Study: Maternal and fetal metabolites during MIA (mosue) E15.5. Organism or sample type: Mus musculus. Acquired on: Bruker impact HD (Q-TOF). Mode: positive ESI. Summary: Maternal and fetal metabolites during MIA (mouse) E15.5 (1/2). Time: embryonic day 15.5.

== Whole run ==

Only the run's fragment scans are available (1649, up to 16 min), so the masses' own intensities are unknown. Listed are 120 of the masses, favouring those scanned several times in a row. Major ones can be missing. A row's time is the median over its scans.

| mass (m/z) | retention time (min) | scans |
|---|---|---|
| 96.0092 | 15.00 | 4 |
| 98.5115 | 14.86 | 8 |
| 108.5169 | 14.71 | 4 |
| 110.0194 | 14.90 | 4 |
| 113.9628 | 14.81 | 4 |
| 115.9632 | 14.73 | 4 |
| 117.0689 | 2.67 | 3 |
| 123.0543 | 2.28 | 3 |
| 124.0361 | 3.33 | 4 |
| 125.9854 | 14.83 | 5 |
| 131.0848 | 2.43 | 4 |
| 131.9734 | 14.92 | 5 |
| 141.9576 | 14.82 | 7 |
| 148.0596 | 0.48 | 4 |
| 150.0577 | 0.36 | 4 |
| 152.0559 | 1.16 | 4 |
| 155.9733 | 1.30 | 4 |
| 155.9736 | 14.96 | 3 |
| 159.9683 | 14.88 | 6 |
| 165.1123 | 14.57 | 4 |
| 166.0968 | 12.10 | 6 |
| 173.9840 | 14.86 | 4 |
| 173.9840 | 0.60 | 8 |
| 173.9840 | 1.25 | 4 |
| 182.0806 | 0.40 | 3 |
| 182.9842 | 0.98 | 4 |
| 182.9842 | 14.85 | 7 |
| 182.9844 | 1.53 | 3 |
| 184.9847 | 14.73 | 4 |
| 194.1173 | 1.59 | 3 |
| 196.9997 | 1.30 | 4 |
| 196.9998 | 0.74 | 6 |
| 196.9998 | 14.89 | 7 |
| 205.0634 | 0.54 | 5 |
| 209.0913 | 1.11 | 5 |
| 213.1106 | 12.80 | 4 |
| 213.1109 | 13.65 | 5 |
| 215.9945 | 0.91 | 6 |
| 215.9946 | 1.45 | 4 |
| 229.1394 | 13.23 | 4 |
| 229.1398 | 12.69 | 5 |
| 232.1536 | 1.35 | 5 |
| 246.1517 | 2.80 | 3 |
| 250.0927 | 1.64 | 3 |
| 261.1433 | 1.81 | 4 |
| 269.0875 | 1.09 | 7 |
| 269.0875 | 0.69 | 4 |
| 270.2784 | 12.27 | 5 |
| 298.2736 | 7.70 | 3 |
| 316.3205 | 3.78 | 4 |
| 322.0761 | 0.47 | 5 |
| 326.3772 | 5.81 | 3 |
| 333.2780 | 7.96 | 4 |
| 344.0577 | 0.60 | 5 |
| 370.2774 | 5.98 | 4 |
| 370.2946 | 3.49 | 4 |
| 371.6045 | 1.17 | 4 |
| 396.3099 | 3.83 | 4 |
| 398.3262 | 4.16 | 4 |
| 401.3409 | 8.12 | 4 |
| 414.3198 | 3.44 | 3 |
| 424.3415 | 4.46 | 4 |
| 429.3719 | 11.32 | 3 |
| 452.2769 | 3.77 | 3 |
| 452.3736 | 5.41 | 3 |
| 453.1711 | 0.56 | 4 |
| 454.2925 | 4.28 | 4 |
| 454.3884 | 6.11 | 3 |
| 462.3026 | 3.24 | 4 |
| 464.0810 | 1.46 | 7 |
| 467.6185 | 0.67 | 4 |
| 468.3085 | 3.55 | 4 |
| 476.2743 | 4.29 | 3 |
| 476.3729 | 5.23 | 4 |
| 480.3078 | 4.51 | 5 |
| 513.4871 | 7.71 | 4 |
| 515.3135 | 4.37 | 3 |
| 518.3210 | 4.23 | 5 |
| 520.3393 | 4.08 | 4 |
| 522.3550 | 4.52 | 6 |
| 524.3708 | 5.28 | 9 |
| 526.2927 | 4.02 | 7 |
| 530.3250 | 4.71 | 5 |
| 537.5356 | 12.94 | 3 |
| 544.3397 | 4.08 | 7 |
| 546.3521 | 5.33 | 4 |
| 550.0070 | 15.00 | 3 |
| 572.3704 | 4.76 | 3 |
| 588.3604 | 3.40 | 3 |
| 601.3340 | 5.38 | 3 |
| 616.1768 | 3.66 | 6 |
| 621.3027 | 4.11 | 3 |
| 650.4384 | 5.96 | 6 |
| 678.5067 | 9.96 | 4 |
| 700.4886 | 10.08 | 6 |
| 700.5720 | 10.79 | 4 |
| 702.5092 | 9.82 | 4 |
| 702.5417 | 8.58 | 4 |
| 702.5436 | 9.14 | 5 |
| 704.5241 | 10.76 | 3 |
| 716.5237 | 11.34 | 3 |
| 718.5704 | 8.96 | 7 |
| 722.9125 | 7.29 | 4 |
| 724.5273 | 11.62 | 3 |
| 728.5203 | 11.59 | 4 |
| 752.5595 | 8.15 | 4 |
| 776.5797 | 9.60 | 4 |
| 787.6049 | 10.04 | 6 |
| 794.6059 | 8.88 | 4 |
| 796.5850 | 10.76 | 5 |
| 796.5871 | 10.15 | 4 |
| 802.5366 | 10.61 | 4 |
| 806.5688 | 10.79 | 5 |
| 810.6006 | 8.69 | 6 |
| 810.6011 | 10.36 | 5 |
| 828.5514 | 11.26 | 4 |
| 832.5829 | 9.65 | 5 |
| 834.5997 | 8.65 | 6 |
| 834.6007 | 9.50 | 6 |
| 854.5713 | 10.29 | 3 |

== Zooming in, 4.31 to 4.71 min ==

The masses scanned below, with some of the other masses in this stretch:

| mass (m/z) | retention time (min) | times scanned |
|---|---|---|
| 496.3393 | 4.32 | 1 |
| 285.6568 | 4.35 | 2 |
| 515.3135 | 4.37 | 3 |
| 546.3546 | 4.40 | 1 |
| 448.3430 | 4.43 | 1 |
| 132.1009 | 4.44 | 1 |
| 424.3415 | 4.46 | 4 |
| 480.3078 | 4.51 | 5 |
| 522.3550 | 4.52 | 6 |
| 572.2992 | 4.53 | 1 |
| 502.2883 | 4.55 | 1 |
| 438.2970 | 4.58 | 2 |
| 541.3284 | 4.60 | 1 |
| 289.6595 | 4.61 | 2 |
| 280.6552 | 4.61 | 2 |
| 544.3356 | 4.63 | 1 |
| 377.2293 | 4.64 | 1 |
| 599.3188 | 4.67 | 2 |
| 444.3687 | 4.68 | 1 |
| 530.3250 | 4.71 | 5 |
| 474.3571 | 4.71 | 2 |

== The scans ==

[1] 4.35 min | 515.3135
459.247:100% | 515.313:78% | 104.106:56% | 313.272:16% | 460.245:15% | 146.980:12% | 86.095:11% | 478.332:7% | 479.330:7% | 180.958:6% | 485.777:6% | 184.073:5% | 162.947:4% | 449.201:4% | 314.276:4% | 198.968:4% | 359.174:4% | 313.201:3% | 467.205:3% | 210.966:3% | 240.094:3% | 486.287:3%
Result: Low-mass fragments fit 104.106 C5H14NO+, 86.095 C5H12N+. Commonly read as 104.106 (choline), though other structures fit. Formula candidates: C26H47N2O6S+, score 0.21. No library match.

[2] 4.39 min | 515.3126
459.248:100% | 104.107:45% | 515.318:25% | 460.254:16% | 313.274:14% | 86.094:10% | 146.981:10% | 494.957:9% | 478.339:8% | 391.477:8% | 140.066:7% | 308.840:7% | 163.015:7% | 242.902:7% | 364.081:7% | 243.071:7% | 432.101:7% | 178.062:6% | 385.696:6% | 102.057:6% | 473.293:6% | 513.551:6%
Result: Neutral losses: C4H8 to 459.248. Low-mass fragments fit 104.107 C5H14NO+. Commonly read as 104.107 (choline), though other structures fit. No confident formula. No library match.

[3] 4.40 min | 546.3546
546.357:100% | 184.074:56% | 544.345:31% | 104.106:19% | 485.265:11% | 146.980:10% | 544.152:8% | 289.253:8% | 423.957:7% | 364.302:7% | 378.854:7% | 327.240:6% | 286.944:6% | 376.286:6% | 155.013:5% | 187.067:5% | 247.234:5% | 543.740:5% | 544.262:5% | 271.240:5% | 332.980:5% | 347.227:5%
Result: Low-mass fragments fit 104.106 C5H14NO+. Commonly read as 104.106 (choline), though other structures fit. No confident formula. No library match.

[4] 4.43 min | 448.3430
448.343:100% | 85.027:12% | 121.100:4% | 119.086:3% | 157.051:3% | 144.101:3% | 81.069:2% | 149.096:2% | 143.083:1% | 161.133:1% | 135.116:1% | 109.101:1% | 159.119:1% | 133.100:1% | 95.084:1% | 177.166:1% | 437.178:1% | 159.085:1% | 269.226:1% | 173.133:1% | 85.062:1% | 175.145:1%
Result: The ion is C27H46NO4+. Confidence 1.00.
Fragment ions: m/z 81.069 C6H9+; m/z 85.027 C4H5O2+; m/z 109.101 C8H13+; m/z 121.100 C9H13+; m/z 133.100 C10H13+; m/z 135.116 C10H15+; m/z 144.101 C7H14NO2+; m/z 157.051 C10H7NO+•; m/z 269.226 C20H29+ (loss of C7H17NO4); m/z 448.343 C27H46NO4+ precursor

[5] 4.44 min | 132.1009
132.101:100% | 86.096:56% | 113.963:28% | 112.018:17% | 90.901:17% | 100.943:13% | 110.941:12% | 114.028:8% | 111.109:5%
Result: Tentative composition C6H14NO2+. A better scan would help confirm this.

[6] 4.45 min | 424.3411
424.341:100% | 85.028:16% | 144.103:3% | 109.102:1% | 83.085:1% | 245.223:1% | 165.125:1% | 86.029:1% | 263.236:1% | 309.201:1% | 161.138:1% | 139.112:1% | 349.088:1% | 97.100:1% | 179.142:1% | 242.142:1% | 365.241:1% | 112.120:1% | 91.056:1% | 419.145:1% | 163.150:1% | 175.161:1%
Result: The ion is C25H46NO4+. A better scan would help confirm this. Confidence 0.97.
Fragment ions: m/z 83.085 C6H11+; m/z 85.028 C4H5O2+; m/z 97.100 C7H13+; m/z 179.142 C12H19O+; m/z 263.236 C18H31O+ (loss of C7H15NO3); m/z 424.341 C25H46NO4+ precursor

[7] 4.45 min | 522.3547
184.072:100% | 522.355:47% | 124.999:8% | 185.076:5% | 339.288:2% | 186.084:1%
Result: The ion is C26H53NO7P+. Confidence 1.00. Likely class: Glycerophospholipids.
Fragment ions: m/z 124.999 C2H6O4P+; m/z 184.072 C5H15NO4P+; m/z 522.355 C26H53NO7P+ precursor

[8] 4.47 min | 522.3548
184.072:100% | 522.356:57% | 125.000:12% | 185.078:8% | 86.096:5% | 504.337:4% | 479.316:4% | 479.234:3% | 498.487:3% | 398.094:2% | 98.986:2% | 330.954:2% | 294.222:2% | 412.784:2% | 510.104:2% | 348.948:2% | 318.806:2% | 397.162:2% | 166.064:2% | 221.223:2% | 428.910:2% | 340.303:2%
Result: The ion is C26H53NO7P+. A better scan would help confirm this. Confidence 0.98.
Fragment ions: m/z 86.096 C5H12N+; m/z 125.000 C2H6O4P+; m/z 184.072 C5H15NO4P+; m/z 522.356 C26H53NO7P+ precursor

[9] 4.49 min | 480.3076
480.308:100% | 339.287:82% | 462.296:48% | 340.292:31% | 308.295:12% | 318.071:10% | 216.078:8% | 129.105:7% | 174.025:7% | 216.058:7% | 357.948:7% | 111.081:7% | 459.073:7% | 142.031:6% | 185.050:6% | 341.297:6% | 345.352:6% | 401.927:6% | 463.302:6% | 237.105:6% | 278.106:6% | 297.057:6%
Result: lysophosphatidylethanolamine; LPE 18:1; C23H46NO7P; [M+H]+.
Fragment ions: m/z 216.078 C9H15NO3P+; m/z 339.287 C21H39O3+ (loss of C2H8NO4P); m/z 462.296 C23H45NO6P+ (loss of H2O); m/z 480.308 C23H47NO7P+ precursor

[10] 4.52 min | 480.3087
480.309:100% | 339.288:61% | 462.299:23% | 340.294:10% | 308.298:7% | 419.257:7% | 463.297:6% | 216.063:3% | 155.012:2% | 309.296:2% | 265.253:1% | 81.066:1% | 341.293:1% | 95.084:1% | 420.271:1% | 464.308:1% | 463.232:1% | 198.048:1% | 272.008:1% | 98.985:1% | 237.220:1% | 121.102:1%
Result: [M+H]+ of LPE 18:1, C23H46NO7P (rule-based lipid annotation).
Fragment ions: m/z 216.063 C5H15NO6P+; m/z 339.288 C21H39O3+ (loss of C2H8NO4P); m/z 480.309 C23H47NO7P+ precursor

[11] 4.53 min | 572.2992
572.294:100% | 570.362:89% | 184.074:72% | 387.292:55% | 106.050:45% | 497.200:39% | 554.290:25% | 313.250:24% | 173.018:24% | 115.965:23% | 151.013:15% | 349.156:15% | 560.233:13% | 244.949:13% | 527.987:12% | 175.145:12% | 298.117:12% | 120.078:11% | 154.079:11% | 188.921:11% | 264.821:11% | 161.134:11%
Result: Low-mass fragments fit 106.050 C3H8NO3+. No confident formula. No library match.

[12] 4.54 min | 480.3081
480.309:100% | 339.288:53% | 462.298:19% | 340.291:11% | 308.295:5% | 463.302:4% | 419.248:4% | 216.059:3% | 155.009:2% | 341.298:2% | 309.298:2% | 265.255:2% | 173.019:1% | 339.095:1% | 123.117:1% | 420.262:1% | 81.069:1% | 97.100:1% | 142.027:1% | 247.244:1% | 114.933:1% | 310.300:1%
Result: LPE 18:1, C23H46NO7P, [M+H]+; lysophosphatidylethanolamine by its class-specific fragments.
Fragment ions: m/z 155.009 C3H8O5P+; m/z 308.295 C20H38NO+ (loss of C3H9O6P); m/z 339.288 C21H39O3+ (loss of C2H8NO4P); m/z 462.298 C23H45NO6P+ (loss of H2O); m/z 480.309 C23H47NO7P+ precursor

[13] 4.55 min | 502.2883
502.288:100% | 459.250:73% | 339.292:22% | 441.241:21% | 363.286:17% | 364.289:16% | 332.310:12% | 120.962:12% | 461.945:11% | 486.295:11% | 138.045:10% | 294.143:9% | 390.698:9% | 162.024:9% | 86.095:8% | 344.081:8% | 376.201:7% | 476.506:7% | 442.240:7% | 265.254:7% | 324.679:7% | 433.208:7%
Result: Elutes with scan 9, and together they fit one molecule, C23H46NO7P, as [M+H]+ there and [M+Na]+ here. So this ion is probably C23H46NNaO7P+.

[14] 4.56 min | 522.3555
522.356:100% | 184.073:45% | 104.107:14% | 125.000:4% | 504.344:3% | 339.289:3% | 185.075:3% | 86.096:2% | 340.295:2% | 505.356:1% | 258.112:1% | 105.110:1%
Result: Fragments are those of a lysophosphatidylcholine. Mass fits LPC 18:1, C26H52NO7P, as [M+H]+. Double-bond position and branching are not determined.
Fragment ions: m/z 86.096 C5H12N+; m/z 104.107 C5H14NO+; m/z 125.000 C2H6O4P+; m/z 184.073 C5H15NO4P+; m/z 339.289 C21H39O3+ (loss of C5H14NO4P); m/z 504.344 C26H51NO6P+ (loss of H2O); m/z 522.356 C26H53NO7P+ precursor

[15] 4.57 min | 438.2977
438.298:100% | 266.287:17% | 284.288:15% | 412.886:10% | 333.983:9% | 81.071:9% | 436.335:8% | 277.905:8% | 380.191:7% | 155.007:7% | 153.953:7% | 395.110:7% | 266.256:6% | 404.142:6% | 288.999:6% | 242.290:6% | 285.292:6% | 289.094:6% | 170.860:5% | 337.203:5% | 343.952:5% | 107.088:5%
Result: Tentative composition C21H45NO6P+.

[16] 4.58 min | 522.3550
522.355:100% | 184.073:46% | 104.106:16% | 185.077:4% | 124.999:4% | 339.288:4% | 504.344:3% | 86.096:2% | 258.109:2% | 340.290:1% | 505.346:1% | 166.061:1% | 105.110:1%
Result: [M+H]+ of LPC 18:1, C26H52NO7P (rule-based lipid annotation).
Fragment ions: m/z 104.106 C5H14NO+; m/z 124.999 C2H6O4P+; m/z 184.073 C5H15NO4P+; m/z 339.288 C21H39O3+ (loss of C5H14NO4P); m/z 504.344 C26H51NO6P+ (loss of H2O); m/z 522.355 C26H53NO7P+ precursor

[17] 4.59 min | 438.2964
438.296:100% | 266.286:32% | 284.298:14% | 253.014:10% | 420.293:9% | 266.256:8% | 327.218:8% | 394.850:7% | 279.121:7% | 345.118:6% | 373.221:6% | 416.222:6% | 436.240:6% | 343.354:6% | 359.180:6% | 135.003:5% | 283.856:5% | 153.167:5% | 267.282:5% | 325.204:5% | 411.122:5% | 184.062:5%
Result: Tentative composition C21H45NO6P+.

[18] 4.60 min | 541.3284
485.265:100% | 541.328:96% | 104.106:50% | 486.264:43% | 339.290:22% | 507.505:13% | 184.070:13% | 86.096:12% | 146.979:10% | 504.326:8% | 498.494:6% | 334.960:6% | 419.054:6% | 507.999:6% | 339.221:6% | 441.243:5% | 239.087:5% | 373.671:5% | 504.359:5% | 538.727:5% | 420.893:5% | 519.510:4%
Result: Neutral losses: C4H8 to 485.265. Low-mass fragments fit 104.106 C5H14NO+, 86.096 C5H12N+. Commonly read as 104.106 (choline), though other structures fit. No confident formula. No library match.

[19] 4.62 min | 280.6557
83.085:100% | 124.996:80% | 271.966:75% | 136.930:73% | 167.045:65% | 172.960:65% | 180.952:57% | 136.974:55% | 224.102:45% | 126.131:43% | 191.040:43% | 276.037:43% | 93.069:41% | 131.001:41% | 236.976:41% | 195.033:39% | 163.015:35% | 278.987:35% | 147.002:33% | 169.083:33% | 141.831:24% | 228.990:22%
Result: No confident formula. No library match.

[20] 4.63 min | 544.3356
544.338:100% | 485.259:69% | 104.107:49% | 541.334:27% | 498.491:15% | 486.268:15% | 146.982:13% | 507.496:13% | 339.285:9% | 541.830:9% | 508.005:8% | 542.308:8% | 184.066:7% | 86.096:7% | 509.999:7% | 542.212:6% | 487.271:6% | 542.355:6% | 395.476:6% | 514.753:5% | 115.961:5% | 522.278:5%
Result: Ion C26H52NNaO7P+, likely [M+Na]+ of C26H52NO7P; structure open. Confidence 0.80.
Fragment ions: m/z 86.096 C5H12N+; m/z 104.107 C5H14NO+; m/z 146.982 C4H4O4P+; m/z 485.259 C23H43NaO7P+ (loss of C3H9N); m/z 544.338 C26H52NNaO7P+ precursor

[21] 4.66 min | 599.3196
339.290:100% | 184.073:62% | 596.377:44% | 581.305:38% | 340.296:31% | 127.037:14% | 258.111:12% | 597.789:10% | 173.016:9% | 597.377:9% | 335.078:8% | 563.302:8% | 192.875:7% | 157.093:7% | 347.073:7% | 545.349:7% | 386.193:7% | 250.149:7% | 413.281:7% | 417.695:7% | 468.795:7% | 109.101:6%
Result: Neutral losses: H2O to 581.305. Low-mass fragments fit 109.101 C8H13+. No confident formula. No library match.

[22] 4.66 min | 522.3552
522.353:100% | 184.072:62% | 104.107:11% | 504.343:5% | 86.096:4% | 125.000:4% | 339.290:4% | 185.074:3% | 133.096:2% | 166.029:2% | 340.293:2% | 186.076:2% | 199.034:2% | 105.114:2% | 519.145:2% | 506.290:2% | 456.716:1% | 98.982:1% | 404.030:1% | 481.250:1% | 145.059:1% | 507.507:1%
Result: LPC 18:1, C26H52NO7P, [M+H]+; lysophosphatidylcholine by its class-specific fragments. The chain is known only by its carbons and double bonds.
Fragment ions: m/z 86.096 C5H12N+; m/z 104.107 C5H14NO+; m/z 125.000 C2H6O4P+; m/z 184.072 C5H15NO4P+; m/z 504.343 C26H51NO6P+ (loss of H2O); m/z 522.353 C26H53NO7P+ precursor

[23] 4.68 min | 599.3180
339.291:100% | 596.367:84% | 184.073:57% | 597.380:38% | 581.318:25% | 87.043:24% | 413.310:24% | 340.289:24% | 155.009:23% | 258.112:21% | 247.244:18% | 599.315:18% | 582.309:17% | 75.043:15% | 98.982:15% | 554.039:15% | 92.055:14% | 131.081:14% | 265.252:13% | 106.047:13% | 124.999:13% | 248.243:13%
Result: Low-mass fragments fit 131.081 C5H11N2O2+, 75.043 C3H7O2+. No confident formula. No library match.

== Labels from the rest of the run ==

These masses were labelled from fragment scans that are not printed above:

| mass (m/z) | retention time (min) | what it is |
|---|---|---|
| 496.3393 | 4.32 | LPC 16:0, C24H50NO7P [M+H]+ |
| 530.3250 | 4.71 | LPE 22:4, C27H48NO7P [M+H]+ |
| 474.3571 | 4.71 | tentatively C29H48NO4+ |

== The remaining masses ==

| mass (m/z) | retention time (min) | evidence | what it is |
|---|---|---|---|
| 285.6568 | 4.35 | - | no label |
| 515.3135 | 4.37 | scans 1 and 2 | no label |
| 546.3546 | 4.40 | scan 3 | no label |
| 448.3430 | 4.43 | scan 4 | C27H46NO4+ |
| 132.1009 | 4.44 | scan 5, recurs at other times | tentatively C6H14NO2+ (perhaps background, or a peak's tail) |
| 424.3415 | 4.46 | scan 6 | probably C25H46NO4+ |
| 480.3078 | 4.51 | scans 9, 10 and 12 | LPE 18:1, C23H46NO7P [M+H]+ |
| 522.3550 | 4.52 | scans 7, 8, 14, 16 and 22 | LPC 18:1, C26H52NO7P [M+H]+ |
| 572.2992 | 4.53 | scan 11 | no label |
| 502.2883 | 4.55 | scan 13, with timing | probably [M+Na]+ of the molecule that gives 480.3078 (LPE 18:1) |
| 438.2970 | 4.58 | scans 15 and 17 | tentatively C21H45NO6P+ |
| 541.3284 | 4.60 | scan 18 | no label |
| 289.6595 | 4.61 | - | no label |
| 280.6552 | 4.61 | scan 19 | no label |
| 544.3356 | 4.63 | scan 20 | probably C26H52NO7P [M+Na]+ |
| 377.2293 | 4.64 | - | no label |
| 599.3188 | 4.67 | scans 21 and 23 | no label |
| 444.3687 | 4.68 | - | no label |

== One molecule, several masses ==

- At 4.51 min, 2 masses probably come from one molecule, LPE 18:1 (C23H46NO7P): 480.3078 [M+H]+ and 502.2883 [M+Na]+.